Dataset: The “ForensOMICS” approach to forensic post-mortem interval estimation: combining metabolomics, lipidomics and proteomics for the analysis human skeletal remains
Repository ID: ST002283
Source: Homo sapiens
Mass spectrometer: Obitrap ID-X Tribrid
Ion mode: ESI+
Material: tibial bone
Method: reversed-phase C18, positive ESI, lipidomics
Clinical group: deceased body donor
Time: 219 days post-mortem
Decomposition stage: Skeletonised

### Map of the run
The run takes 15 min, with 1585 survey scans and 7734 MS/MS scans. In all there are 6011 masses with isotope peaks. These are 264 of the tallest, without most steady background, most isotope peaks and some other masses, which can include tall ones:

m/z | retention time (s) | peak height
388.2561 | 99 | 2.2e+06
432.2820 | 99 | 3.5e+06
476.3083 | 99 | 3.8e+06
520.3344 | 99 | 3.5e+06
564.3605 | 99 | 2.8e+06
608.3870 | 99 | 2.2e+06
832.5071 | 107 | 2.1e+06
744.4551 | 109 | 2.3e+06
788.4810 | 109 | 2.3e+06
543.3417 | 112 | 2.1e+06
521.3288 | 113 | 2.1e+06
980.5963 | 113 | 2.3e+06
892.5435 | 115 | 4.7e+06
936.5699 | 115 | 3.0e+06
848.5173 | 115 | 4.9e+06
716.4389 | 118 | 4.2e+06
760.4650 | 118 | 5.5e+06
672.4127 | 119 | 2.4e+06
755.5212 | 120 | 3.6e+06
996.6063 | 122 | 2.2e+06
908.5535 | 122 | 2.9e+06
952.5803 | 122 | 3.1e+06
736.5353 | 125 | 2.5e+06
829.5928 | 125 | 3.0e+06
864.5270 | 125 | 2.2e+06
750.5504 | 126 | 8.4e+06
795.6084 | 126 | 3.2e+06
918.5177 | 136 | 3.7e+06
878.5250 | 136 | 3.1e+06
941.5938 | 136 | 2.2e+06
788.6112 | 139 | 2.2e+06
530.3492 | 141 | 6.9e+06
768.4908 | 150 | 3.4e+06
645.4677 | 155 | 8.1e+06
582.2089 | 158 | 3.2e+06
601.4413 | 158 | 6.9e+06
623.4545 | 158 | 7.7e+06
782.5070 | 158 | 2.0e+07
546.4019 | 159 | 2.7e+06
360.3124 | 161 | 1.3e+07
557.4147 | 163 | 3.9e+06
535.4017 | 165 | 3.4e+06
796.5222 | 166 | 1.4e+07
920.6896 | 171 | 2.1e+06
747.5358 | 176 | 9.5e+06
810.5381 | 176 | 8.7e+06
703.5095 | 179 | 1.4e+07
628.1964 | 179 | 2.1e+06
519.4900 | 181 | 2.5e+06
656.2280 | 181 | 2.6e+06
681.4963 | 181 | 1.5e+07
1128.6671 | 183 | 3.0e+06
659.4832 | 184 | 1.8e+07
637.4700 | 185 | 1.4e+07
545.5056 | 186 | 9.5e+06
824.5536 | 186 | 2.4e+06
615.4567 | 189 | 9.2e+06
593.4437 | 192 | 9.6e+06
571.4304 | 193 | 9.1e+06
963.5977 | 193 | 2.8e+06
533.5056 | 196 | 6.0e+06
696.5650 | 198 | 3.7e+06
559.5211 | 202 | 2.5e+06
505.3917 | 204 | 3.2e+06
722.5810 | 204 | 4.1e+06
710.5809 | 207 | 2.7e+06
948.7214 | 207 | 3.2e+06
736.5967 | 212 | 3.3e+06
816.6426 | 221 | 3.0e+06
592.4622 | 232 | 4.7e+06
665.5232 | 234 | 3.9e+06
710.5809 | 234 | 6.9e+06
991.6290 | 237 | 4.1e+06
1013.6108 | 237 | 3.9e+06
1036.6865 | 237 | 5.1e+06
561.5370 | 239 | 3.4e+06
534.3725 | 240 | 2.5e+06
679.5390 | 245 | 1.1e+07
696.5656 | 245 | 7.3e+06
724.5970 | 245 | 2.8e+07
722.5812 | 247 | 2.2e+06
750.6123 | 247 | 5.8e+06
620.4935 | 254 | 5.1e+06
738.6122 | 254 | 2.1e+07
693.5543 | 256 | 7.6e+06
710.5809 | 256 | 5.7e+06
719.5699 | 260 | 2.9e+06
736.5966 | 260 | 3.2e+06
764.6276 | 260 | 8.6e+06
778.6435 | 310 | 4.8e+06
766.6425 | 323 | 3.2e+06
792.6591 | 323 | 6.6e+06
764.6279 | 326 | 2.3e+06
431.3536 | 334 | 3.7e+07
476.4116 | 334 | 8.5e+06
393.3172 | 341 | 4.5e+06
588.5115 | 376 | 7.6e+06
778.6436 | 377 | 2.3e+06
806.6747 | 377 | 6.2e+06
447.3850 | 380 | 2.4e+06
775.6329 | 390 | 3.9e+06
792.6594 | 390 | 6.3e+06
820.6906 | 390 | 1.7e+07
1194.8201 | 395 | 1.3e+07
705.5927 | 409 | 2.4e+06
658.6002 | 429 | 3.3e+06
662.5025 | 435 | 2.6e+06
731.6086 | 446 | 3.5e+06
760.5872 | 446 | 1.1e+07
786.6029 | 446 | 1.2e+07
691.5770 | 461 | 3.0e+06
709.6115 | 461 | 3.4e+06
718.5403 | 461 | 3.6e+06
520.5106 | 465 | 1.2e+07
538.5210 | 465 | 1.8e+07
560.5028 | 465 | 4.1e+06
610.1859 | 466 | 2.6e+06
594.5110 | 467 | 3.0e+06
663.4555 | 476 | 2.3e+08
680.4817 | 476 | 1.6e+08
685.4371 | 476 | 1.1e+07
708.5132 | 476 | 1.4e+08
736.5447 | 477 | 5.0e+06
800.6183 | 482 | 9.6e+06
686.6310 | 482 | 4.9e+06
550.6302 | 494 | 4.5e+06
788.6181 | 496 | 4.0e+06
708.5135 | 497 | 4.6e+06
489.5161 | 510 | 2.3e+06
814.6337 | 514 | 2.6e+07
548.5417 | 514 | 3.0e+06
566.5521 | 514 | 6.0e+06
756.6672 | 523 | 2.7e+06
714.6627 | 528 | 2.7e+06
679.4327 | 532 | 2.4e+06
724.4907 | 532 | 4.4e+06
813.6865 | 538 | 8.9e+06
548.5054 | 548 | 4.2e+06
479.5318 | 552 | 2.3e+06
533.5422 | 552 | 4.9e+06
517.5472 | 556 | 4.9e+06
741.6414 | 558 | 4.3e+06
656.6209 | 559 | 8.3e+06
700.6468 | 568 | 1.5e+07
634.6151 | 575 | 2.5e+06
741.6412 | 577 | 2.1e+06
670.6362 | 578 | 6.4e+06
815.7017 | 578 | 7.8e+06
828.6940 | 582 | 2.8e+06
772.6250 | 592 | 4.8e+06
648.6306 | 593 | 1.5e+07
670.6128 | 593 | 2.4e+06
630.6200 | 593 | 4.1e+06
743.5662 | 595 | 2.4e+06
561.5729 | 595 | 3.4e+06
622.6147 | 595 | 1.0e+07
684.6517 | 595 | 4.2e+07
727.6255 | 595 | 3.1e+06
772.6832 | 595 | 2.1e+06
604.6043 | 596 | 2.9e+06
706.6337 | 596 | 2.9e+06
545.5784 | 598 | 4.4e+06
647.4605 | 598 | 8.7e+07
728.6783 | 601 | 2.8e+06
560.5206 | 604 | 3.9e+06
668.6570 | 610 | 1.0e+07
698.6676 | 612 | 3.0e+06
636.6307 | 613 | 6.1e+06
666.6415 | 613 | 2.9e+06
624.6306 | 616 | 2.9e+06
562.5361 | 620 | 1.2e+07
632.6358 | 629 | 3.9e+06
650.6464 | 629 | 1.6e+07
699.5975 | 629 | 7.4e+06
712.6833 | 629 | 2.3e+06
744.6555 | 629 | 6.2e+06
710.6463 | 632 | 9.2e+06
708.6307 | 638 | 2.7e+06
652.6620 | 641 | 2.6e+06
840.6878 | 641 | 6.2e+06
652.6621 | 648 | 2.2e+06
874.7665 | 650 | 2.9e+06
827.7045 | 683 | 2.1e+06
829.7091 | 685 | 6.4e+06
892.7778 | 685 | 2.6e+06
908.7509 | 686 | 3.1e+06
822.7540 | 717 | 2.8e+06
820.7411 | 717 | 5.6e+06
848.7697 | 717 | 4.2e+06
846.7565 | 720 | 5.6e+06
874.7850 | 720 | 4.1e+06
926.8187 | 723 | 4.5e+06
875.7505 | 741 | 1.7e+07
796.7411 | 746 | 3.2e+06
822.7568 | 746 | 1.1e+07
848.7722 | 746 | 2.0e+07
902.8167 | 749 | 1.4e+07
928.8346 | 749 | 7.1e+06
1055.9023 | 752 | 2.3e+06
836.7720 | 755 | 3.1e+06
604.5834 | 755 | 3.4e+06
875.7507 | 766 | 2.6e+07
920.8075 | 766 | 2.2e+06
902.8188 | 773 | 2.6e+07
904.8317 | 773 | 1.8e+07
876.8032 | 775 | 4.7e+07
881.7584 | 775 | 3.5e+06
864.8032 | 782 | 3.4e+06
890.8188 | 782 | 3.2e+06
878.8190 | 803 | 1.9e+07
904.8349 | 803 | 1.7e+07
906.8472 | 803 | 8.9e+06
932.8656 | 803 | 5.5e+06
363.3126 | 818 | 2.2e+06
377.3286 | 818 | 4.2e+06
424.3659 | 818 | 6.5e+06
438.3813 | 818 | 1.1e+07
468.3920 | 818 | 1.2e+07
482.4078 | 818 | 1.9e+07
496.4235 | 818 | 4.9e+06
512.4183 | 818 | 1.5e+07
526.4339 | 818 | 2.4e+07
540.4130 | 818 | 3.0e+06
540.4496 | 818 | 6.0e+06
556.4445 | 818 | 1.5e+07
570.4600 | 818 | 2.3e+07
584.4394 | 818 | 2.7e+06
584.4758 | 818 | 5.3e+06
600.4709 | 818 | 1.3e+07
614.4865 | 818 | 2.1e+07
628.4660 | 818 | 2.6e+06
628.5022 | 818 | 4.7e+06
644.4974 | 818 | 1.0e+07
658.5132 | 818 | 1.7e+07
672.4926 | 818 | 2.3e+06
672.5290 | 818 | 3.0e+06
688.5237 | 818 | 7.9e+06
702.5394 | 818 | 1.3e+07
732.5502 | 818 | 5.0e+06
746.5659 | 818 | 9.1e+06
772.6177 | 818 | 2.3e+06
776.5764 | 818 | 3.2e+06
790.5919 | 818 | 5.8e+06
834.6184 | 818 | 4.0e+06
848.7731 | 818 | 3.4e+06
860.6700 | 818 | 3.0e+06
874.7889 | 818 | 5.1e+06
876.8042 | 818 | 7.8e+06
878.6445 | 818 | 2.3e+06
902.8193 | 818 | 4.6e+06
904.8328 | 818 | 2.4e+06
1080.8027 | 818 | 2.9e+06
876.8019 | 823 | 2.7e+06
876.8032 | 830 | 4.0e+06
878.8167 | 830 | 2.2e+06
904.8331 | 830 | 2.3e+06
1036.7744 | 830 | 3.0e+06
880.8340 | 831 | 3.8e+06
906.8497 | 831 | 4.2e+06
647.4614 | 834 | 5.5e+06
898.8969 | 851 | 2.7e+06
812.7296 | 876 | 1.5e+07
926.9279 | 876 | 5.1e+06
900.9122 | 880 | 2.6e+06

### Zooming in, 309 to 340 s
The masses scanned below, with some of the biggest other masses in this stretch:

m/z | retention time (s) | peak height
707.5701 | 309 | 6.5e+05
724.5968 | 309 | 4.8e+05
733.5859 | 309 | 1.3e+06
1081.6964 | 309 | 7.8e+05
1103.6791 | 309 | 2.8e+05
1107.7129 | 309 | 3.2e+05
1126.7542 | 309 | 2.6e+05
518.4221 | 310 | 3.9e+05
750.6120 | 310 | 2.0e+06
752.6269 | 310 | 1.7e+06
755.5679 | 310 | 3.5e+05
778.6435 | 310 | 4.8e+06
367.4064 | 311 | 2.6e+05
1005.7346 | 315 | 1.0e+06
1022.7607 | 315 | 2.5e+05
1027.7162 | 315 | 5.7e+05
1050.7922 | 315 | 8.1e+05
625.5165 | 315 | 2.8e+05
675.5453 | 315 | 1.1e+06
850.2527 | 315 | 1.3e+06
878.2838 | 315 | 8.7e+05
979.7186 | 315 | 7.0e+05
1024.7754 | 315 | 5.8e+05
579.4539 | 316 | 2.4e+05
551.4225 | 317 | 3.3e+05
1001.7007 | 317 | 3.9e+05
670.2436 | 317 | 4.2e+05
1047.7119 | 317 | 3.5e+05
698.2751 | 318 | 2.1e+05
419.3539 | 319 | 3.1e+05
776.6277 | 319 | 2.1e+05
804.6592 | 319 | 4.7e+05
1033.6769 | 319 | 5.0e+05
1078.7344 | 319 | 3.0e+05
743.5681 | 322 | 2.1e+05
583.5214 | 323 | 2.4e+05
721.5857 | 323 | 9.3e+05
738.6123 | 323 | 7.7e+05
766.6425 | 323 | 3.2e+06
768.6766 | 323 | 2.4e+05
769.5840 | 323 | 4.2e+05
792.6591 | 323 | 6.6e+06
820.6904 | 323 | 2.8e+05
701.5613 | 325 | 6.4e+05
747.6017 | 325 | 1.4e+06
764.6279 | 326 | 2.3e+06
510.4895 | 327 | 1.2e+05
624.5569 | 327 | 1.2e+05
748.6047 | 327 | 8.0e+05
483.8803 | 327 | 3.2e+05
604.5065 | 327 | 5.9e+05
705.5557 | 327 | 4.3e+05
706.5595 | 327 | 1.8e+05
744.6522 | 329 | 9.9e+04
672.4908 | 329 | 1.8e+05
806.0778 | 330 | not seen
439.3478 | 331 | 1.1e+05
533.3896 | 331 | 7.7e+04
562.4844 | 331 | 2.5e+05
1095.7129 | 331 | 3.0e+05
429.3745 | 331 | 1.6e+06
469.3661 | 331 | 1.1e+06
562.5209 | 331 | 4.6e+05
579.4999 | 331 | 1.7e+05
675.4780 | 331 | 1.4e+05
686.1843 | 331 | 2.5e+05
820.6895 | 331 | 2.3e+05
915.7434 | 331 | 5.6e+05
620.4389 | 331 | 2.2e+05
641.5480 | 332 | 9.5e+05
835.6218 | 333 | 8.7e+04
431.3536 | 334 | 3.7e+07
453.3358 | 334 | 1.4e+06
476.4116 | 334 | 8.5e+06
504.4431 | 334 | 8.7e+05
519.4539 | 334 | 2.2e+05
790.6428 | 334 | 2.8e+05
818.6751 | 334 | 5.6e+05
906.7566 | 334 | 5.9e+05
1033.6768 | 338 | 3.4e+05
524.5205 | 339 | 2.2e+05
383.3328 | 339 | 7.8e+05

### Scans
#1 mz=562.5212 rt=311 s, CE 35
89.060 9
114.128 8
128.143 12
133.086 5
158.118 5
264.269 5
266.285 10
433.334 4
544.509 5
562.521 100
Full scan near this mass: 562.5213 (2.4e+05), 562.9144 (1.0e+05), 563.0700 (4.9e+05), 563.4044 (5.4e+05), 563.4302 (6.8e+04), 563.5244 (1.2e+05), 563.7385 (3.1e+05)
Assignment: Best ion formula, uncertain: C36H68NO3+. The spectrum may be mixed.
Peak assignments:
114.128 C7H16N+
128.143 C8H18N+
158.118 C8H16NO2+
264.269 C18H34N+
266.285 C18H36N+
544.509 C36H66NO2+
562.521 C36H68NO3+ precursor

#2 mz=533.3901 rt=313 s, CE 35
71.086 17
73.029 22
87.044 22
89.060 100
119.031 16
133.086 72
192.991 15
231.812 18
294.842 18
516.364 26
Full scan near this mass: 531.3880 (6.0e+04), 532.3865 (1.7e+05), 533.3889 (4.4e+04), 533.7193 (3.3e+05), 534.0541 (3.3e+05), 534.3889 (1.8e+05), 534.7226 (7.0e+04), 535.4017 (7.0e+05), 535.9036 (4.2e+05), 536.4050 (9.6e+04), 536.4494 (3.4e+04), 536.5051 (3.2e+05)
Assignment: By mass alone: 89.060 C4H9O2+, 87.044 C4H7O2+, 73.029 C3H5O2+, 71.086 C5H11+. Commonly read as 89.060 (polyethylene glycol unit), though other structures fit. The spectrum may be mixed.

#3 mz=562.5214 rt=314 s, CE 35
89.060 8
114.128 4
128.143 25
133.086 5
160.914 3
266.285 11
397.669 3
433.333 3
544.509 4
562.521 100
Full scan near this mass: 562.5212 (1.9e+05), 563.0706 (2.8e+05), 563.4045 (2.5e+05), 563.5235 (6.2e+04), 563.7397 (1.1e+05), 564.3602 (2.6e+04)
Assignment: Best ion formula, uncertain: C36H68NO3+. The spectrum may be mixed.
Peak assignments:
114.128 C7H16N+
128.143 C8H18N+
266.285 C18H36N+
544.509 C36H66NO2+
562.521 C36H68NO3+ precursor

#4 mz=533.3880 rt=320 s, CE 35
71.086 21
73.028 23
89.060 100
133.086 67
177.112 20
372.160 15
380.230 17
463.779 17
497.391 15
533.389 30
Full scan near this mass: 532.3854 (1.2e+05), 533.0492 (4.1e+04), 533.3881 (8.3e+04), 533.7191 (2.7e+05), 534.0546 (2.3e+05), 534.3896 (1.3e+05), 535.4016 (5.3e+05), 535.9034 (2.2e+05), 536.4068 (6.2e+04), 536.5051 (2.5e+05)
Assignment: By mass alone: 89.060 C4H9O2+, 73.028 C3H5O2+, 71.086 C5H11+. Commonly read as 89.060 (polyethylene glycol unit), though other structures fit. The spectrum may be mixed.

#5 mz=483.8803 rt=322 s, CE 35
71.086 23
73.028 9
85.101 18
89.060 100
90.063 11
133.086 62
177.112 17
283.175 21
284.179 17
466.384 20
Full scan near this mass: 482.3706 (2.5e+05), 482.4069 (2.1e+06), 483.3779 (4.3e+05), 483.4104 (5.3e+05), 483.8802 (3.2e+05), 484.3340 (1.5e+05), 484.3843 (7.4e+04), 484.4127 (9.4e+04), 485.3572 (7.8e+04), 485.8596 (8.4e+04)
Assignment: By mass alone: 89.060 C4H9O2+, 85.101 C6H13+, 73.028 C3H5O2+, 71.086 C5H11+. Commonly read as 89.060 (polyethylene glycol unit), though other structures fit. The spectrum may be mixed.

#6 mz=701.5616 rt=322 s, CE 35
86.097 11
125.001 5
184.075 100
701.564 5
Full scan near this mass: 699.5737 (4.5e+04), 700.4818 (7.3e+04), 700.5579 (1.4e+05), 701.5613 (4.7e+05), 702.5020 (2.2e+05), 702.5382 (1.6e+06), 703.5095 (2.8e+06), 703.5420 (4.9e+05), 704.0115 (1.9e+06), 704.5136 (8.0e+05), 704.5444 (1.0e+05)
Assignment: Fragments are those of a sphingomyelin. Mass fits SM 34:2;O2, C39H77N2O6P, as [M+H]+. Only the total of carbons and double bonds is known.
Peak assignments:
86.097 C5H12N+
125.001 C2H6O4P+
184.075 C12H10NO+
701.564 C39H78N2O6P+ precursor

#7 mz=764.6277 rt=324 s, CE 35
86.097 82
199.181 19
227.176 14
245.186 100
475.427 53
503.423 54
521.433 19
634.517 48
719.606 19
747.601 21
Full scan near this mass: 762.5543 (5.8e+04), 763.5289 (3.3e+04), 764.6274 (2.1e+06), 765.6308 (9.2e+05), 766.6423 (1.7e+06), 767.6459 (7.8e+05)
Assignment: Best ion formula, uncertain: C43H82N5O6+.
Peak assignments:
86.097 C5H12N+
199.181 C11H23N2O+
227.176 C12H23N2O2+
245.186 C12H25N2O3+
475.427 C30H55N2O2+
503.423 C31H55N2O3+
521.433 C31H57N2O4+
634.517 C37H68N3O5+
719.606 C42H79N4O5+
747.601 C43H79N4O6+

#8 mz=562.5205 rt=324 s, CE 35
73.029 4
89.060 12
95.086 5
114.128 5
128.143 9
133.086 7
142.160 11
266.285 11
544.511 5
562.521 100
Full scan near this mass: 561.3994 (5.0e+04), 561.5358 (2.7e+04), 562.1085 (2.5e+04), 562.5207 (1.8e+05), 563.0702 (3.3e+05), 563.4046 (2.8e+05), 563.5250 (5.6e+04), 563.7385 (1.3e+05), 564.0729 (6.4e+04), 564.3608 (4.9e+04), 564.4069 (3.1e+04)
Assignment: Composition C36H68NO3+; not identified further.
Peak assignments:
73.029 C3H5O2+
95.086 C7H11+
114.128 C7H16N+
128.143 C8H18N+
142.160 C9H20N+
266.285 C18H36N+
562.521 C36H68NO3+ precursor

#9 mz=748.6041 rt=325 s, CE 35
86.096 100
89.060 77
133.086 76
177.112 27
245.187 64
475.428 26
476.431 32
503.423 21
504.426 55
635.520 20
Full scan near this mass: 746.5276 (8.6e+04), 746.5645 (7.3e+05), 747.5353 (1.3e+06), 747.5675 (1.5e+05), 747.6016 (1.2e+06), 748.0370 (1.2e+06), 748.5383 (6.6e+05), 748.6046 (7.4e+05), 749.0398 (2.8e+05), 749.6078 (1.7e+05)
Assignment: By mass alone: 89.060 C4H9O2+, 86.096 C5H12N+. Commonly read as 89.060 (polyethylene glycol unit), 86.096 (leucine or isoleucine immonium), though other structures fit. The spectrum may be mixed.

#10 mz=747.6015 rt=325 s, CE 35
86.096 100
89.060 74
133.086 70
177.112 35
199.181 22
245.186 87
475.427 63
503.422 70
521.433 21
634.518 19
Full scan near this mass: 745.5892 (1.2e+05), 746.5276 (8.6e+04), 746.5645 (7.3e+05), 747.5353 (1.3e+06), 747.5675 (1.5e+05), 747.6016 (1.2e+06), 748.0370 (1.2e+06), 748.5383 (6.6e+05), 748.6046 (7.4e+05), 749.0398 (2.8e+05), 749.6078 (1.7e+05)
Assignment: Comes out with scan 7, whose fragments include this mass, so it may be a piece formed before the scan. Without that clue: By mass alone: 89.060 C4H9O2+, 86.096 C5H12N+. Commonly read as 89.060 (polyethylene glycol unit), 86.096 (leucine or isoleucine immonium), though other structures fit. The spectrum may be mixed.

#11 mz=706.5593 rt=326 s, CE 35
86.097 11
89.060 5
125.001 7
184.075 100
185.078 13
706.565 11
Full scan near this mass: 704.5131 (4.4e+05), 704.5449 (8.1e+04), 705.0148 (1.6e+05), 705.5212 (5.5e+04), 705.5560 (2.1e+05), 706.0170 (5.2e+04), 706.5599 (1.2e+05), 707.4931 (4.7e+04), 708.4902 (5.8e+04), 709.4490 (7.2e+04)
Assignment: Tentatively the lipid SM 33:1;O3 (C38H77N2O7P, [M+H]+). What was isolated is the M+1 isotope of that ion.

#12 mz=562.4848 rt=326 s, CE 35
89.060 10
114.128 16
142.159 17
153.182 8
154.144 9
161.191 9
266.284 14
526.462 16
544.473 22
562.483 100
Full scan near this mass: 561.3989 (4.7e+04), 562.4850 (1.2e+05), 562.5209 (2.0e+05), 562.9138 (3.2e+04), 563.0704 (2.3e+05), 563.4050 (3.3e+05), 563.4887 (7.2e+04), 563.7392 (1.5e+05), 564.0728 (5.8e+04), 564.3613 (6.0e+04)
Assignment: Best ion formula, uncertain: C35H64NO4+. The spectrum may be mixed.
Peak assignments:
114.128 C7H16N+
142.159 C9H20N+
266.284 C18H36N+
526.462 C35H60NO2+
544.473 C35H62NO3+
562.483 C35H64NO4+ precursor
Structure candidates for C35H63NO4 [M+H]+, most likely first:
35-aminobacteriohopane-31,32,33,34-tetrol, CC(CC(O)C(O)C(O)C(O)CN)C1CCC2(C)C1CCC1(C)C2CCC2C3(C)CCCC(C)(C)C3CCC21C (10%)
other (90%)

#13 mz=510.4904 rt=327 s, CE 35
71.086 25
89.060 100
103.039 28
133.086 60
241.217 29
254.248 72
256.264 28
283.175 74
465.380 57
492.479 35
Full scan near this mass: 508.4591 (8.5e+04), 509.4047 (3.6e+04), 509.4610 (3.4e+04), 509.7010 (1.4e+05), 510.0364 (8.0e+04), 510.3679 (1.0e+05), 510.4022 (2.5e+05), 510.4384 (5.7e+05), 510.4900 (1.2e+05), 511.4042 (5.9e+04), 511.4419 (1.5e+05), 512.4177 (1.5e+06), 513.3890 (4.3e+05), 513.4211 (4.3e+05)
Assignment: Best ion formula, uncertain: C32H64NO3+. The spectrum may be mixed.
Peak assignments:
71.086 C5H11+
103.039 C4H7O3+
241.217 C15H29O2+
254.248 C16H32NO+
256.264 C16H34NO+
492.479 C32H62NO2+
Structure candidates for C32H63NO3 [M+H]+, most likely first:
N-myristoyl-3-ketodihydrosphingosine, CCCCCCCCCCCCCCCC(=O)C(CO)NC(=O)CCCCCCCCCCCCC (18%)
other (82%)

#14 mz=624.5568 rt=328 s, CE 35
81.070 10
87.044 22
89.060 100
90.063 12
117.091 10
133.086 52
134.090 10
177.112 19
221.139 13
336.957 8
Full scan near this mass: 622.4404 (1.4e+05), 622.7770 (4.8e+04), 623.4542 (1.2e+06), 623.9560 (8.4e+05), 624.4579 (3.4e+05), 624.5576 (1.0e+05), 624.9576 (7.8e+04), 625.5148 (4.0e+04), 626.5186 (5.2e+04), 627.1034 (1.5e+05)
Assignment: By mass alone: 117.091 C6H13O2+, 89.060 C4H9O2+, 87.044 C4H7O2+, 81.070 C6H9+. Commonly read as 89.060 (polyethylene glycol unit), though other structures fit. The spectrum may be mixed.

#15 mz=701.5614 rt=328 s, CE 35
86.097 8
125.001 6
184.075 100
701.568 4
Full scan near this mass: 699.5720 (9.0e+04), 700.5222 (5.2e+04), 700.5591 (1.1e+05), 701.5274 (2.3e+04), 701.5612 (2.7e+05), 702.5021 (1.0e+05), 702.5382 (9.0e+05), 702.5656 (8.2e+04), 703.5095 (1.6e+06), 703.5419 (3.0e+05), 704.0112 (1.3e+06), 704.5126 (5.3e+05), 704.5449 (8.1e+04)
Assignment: Level 3: SM 34:2;O2 | C39H77N2O6P | [M+H]+. Only the total of carbons and double bonds is known.
Peak assignments:
86.097 C5H12N+
125.001 C2H6O4P+
184.075 C12H10NO+
701.568 C39H78N2O6P+ precursor

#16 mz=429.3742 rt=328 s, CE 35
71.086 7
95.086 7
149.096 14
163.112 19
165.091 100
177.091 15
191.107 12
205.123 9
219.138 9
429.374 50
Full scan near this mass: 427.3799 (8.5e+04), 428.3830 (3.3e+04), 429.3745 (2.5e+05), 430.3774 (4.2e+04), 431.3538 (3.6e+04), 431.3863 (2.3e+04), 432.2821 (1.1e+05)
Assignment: Composition C29H49O2+; not identified further. Class: Prenol lipids.
Peak assignments:
71.086 C5H11+
95.086 C7H11+
149.096 C10H13O+
163.112 C11H15O+
165.091 C10H13O2+
177.091 C11H13O2+
191.107 C12H15O2+
205.123 C13H17O2+
219.138 C14H19O2+
429.374 C29H49O2+ precursor

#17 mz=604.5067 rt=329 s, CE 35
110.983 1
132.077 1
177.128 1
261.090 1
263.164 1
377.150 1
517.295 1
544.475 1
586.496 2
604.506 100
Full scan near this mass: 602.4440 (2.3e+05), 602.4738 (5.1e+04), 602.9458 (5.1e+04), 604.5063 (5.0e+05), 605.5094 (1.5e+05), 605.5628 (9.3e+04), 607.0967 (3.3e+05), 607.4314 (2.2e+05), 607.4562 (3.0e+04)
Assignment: Losses from the precursor: H2O to 586.496. Tentative formulas, best first: C36H66N3O4+ 0.71. The first would be C36H65N3O4 as [M+H]+. If C36H66N3O4+: assigned ions: 586.496 C36H64N3O3+, 544.475 C35H62NO3+, 263.164 C16H23O3+, 177.128 C12H17O+, 132.077 C4H10N3O2+.

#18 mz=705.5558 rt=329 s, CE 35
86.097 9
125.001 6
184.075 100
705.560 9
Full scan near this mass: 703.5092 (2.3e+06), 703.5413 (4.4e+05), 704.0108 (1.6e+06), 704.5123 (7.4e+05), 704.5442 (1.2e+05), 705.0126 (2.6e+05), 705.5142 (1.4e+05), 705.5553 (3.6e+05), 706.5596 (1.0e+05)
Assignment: Best ion formula, uncertain: C38H78N2O7P+. The spectrum may be mixed.
Peak assignments:
86.097 C5H12N+
125.001 C2H6O4P+
184.075 C12H10NO+
705.560 C38H78N2O7P+ precursor

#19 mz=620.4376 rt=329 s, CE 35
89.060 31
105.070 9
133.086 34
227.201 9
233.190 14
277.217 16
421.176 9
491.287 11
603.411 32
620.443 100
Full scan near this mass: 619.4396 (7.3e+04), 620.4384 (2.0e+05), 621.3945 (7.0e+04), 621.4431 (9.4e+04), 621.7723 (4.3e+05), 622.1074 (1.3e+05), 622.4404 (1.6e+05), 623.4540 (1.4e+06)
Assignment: Losses from the precursor: NH3 to 603.411. By mass alone: 105.070 C8H9+, 89.060 C4H9O2+. Commonly read as 89.060 (polyethylene glycol unit), though other structures fit.

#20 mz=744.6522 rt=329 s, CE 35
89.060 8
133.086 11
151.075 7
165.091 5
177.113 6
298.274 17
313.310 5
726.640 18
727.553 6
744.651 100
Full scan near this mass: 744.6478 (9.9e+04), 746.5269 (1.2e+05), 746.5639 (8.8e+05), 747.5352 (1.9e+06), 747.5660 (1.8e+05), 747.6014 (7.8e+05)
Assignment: Best ion formula, uncertain: C47H86NO5+.
Peak assignments:
151.075 C9H11O2+
165.091 C10H13O2+
298.274 C18H36NO2+
313.310 C20H41O2+
726.640 C47H84NO4+
744.651 C47H86NO5+ precursor

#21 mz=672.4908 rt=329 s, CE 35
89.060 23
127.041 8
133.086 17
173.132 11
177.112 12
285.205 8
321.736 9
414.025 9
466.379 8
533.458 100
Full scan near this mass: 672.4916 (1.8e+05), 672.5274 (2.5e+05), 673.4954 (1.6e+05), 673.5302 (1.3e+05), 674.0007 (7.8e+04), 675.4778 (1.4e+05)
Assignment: By mass alone: 173.132 C13H17+, 89.060 C4H9O2+. Commonly read as 89.060 (polyethylene glycol unit), though other structures fit. The spectrum may be mixed.

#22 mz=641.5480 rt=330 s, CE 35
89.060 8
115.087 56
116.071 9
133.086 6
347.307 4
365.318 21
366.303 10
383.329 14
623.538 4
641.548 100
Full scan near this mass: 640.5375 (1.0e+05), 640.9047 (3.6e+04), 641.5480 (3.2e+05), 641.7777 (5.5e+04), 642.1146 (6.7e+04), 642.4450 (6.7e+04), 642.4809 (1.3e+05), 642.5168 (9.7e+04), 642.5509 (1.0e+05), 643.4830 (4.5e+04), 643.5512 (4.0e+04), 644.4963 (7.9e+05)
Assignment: Likely formula C37H72N2O6 ([M+H]+, ion C37H73N2O6+).
Peak assignments:
115.087 C5H11N2O+
116.071 C5H10NO2+
383.329 C22H43N2O3+
623.538 C37H71N2O5+
641.548 C37H73N2O6+ precursor
Structure candidates for C37H72N2O6 [M+H]+, most likely first:
CC(C)CCCCCCCCCCCC(O)CC(=O)NC(CCCN)C(=O)OC(CCCCCCCCCC(C)C)CC(=O)O (in silico) (9%)
CC(C)CCCCCCCCCCCC(CC(=O)NC(CCCN)C(=O)O)OC(=O)CC(O)CCCCCCCCCC(C)C (in silico) (9%)
other (82%)

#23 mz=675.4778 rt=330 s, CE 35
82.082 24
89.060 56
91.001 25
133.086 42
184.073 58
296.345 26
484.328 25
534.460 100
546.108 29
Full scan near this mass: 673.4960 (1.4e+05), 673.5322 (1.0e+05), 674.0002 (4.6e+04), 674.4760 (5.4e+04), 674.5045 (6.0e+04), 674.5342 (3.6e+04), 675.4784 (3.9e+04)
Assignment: Best ion formula, uncertain: C36H69NO8P+. What was isolated is the M+1 isotope of that ion.

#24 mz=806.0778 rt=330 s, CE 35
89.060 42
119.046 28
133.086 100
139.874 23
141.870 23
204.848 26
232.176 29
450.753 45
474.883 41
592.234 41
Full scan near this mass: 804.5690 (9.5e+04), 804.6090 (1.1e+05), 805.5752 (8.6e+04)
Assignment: By mass alone: 89.060 C4H9O2+. Commonly read as 89.060 (polyethylene glycol unit), though other structures fit.

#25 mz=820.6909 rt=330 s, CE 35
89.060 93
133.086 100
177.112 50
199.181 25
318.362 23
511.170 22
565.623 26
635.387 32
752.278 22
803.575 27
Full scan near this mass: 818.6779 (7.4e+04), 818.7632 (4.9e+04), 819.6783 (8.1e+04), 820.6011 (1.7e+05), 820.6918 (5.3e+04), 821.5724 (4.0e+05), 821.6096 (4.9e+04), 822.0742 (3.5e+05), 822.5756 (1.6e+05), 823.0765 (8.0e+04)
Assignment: By mass alone: 89.060 C4H9O2+. Commonly read as 89.060 (polyethylene glycol unit), though other structures fit. The spectrum may be mixed.

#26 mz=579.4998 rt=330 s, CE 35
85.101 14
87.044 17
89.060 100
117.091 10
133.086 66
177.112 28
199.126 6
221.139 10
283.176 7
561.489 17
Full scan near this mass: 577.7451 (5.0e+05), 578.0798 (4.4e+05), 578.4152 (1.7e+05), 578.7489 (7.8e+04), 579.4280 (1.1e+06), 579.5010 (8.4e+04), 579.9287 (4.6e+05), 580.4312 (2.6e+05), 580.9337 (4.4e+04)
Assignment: Best ion formula, uncertain: C36H67O5+. The spectrum may be mixed.
Peak assignments:
85.101 C6H13+
87.044 C4H7O2+
117.091 C6H13O2+
561.489 C36H65O4+

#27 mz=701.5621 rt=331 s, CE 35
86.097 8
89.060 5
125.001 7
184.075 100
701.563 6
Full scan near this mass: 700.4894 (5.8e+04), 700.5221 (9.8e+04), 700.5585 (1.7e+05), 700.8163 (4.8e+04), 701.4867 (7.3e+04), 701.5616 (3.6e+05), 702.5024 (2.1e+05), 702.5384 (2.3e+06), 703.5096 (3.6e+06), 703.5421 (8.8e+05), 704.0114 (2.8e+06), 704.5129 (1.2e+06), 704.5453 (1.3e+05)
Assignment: Lipid: SM 34:2;O2 (C39H77N2O6P, [M+H]+).
Peak assignments:
86.097 C5H12N+
184.075 C12H10NO+
701.563 C39H78N2O6P+ precursor

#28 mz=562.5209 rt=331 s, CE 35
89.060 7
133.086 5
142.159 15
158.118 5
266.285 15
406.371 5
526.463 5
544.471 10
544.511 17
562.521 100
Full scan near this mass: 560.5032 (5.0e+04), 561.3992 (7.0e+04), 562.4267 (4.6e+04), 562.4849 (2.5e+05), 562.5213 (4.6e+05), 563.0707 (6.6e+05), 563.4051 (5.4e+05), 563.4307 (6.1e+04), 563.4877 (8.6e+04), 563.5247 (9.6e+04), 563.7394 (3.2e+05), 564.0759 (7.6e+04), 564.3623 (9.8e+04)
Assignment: Tentatively the lipid Cer 36:3;O2 (C36H67NO3, [M+H]+). The spectrum may be mixed.
Peak assignments:
142.159 C9H20N+
158.118 C8H16NO2+
266.285 C18H36N+
544.511 C36H66NO2+
562.521 C36H68NO3+ precursor

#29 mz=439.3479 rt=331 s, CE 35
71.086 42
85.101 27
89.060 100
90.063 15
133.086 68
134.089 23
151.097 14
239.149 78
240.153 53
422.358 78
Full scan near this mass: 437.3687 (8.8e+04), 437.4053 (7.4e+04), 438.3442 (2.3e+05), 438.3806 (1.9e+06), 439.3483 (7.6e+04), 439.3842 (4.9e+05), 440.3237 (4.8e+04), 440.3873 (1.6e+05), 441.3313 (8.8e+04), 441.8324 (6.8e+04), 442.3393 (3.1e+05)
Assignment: By mass alone: 89.060 C4H9O2+, 85.101 C6H13+, 71.086 C5H11+. Commonly read as 89.060 (polyethylene glycol unit), though other structures fit. The spectrum may be mixed.

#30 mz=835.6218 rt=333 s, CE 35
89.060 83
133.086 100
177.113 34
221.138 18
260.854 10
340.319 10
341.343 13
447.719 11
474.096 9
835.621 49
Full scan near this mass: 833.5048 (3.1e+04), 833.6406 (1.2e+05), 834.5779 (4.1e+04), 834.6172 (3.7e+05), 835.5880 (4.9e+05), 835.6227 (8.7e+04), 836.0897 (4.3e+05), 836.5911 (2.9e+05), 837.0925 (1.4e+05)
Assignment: By mass alone: 89.060 C4H9O2+. Commonly read as 89.060 (polyethylene glycol unit), though other structures fit. The spectrum may be mixed.

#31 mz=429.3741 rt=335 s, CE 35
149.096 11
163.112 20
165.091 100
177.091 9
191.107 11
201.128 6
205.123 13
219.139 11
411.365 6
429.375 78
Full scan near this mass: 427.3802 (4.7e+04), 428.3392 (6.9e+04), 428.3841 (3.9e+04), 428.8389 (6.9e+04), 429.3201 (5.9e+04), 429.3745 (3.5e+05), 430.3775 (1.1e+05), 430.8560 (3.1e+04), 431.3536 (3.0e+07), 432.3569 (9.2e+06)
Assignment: Composition C29H49O2+; not identified further.
Peak assignments:
149.096 C10H13O+
163.112 C11H15O+
165.091 C10H13O2+
177.091 C11H13O2+
191.107 C12H15O2+
201.128 C14H17O+
205.123 C13H17O2+
219.139 C14H19O2+
429.375 C29H49O2+ precursor

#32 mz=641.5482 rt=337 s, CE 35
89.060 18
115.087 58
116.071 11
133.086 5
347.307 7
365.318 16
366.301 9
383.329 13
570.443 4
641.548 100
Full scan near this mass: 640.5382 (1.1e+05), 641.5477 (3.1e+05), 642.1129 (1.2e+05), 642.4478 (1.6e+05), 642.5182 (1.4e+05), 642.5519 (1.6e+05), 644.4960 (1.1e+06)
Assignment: Likely formula C37H72N2O6 ([M+H]+, ion C37H73N2O6+).
Peak assignments:
115.087 C5H11N2O+
116.071 C5H10NO2+
347.307 C22H39N2O+
365.318 C22H41N2O2+
366.301 C22H40NO3+
641.548 C37H73N2O6+ precursor
Structure candidates for C37H72N2O6 [M+H]+, most likely first:
CC(C)CCCCCCCCCCCC(O)CC(=O)NC(CCCN)C(=O)OC(CCCCCCCCCC(C)C)CC(=O)O (in silico) (9%)
CC(C)CCCCCCCCCCCC(CC(=O)NC(CCCN)C(=O)O)OC(=O)CC(O)CCCCCCCCCC(C)C (in silico) (9%)
other (82%)

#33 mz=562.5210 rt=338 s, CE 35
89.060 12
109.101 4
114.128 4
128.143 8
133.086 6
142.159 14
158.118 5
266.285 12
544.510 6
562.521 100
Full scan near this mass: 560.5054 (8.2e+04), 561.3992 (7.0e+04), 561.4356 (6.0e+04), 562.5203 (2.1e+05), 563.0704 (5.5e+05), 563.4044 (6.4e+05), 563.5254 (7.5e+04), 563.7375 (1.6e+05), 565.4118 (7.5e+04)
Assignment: Composition C36H68NO3+; not identified further.
Peak assignments:
109.101 C8H13+
114.128 C7H16N+
128.143 C8H18N+
142.159 C9H20N+
158.118 C8H16NO2+
266.285 C18H36N+
544.510 C36H66NO2+
562.521 C36H68NO3+ precursor

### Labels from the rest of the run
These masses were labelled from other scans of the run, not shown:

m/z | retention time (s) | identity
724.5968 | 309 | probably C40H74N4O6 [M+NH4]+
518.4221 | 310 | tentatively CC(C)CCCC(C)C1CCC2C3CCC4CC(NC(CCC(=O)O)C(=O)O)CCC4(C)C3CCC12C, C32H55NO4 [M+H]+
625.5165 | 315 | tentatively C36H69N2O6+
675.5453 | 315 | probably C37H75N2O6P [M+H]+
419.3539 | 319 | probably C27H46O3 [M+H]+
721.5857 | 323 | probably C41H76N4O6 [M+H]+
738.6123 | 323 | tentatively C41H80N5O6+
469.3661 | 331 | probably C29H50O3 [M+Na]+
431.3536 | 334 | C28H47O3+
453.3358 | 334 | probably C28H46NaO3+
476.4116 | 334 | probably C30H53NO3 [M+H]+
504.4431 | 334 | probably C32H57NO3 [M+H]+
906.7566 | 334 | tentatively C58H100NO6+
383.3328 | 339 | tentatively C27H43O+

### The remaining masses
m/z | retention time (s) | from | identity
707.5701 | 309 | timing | probably [M+H]+ of the molecule that gives 724.5968 (C40H74N4O6)
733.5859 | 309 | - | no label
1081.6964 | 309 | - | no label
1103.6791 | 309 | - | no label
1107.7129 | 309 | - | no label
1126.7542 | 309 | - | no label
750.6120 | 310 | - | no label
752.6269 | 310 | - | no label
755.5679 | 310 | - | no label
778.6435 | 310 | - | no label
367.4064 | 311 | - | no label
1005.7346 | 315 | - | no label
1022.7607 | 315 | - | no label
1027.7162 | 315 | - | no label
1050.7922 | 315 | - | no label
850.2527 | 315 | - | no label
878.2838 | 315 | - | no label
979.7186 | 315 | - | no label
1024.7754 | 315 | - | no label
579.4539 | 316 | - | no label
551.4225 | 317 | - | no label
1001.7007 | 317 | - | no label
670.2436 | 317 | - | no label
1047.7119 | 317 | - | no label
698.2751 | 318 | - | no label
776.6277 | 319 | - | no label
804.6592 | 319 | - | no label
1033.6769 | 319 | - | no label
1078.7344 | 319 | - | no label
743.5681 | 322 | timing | probably [M+Na]+ of the molecule that gives 721.5857 (C41H76N4O6)
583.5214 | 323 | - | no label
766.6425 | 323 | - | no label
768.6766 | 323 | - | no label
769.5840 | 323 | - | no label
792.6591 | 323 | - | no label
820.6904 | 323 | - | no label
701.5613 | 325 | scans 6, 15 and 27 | SM 34:2;O2, C39H77N2O6P [M+H]+
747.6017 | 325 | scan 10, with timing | probably an in-source fragment of the molecule that gives 764.6279 (tentatively C43H82N5O6+)
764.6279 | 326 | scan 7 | tentatively C43H82N5O6+
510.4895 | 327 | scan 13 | tentatively C32H64NO3+ (the spectrum may be mixed)
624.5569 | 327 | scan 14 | no label
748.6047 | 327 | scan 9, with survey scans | probably an isotope peak of 747.6017
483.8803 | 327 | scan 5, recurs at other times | no label (perhaps background, or a peak's tail)
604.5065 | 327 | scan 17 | no label
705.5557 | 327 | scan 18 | tentatively C38H78N2O7P+ (the spectrum may be mixed)
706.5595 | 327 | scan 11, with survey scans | probably an isotope peak of 705.5557
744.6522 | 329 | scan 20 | tentatively C47H86NO5+
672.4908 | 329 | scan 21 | no label
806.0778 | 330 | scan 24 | no label
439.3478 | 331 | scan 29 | no label
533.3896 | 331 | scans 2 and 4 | no label
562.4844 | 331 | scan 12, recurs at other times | tentatively C35H64NO4+ (the spectrum may be mixed) (perhaps background, or a peak's tail)
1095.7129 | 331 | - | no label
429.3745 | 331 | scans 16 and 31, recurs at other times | C29H49O2+ (perhaps background, or a peak's tail)
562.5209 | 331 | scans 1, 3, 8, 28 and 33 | tentatively Cer 36:3;O2, C36H67NO3 [M+H]+ (the spectrum may be mixed)
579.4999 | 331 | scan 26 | tentatively C36H67O5+ (the spectrum may be mixed)
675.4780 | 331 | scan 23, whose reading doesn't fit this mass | no label
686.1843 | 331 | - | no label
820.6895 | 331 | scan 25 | no label
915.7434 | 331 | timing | probably [2M+Na]+ of the molecule that gives 469.3661 (C29H50O3)
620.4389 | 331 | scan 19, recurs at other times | no label (perhaps background, or a peak's tail)
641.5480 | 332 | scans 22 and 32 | probably C37H72N2O6 [M+H]+
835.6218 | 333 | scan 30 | no label
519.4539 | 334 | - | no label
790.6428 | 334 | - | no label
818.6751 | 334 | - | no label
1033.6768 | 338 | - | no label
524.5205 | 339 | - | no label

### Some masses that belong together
- At 309 s, 2 masses probably come from one molecule, C40H74N4O6: 724.5968 [M+NH4]+ and 707.5701 [M+H]+.
- At 323 s, 2 masses probably come from one molecule, C41H76N4O6: 721.5857 [M+H]+ and 743.5681 [M+Na]+.
- At 331 s, 2 masses probably come from one molecule, C29H50O3: 469.3661 [M+Na]+ and 915.7434 [2M+Na]+.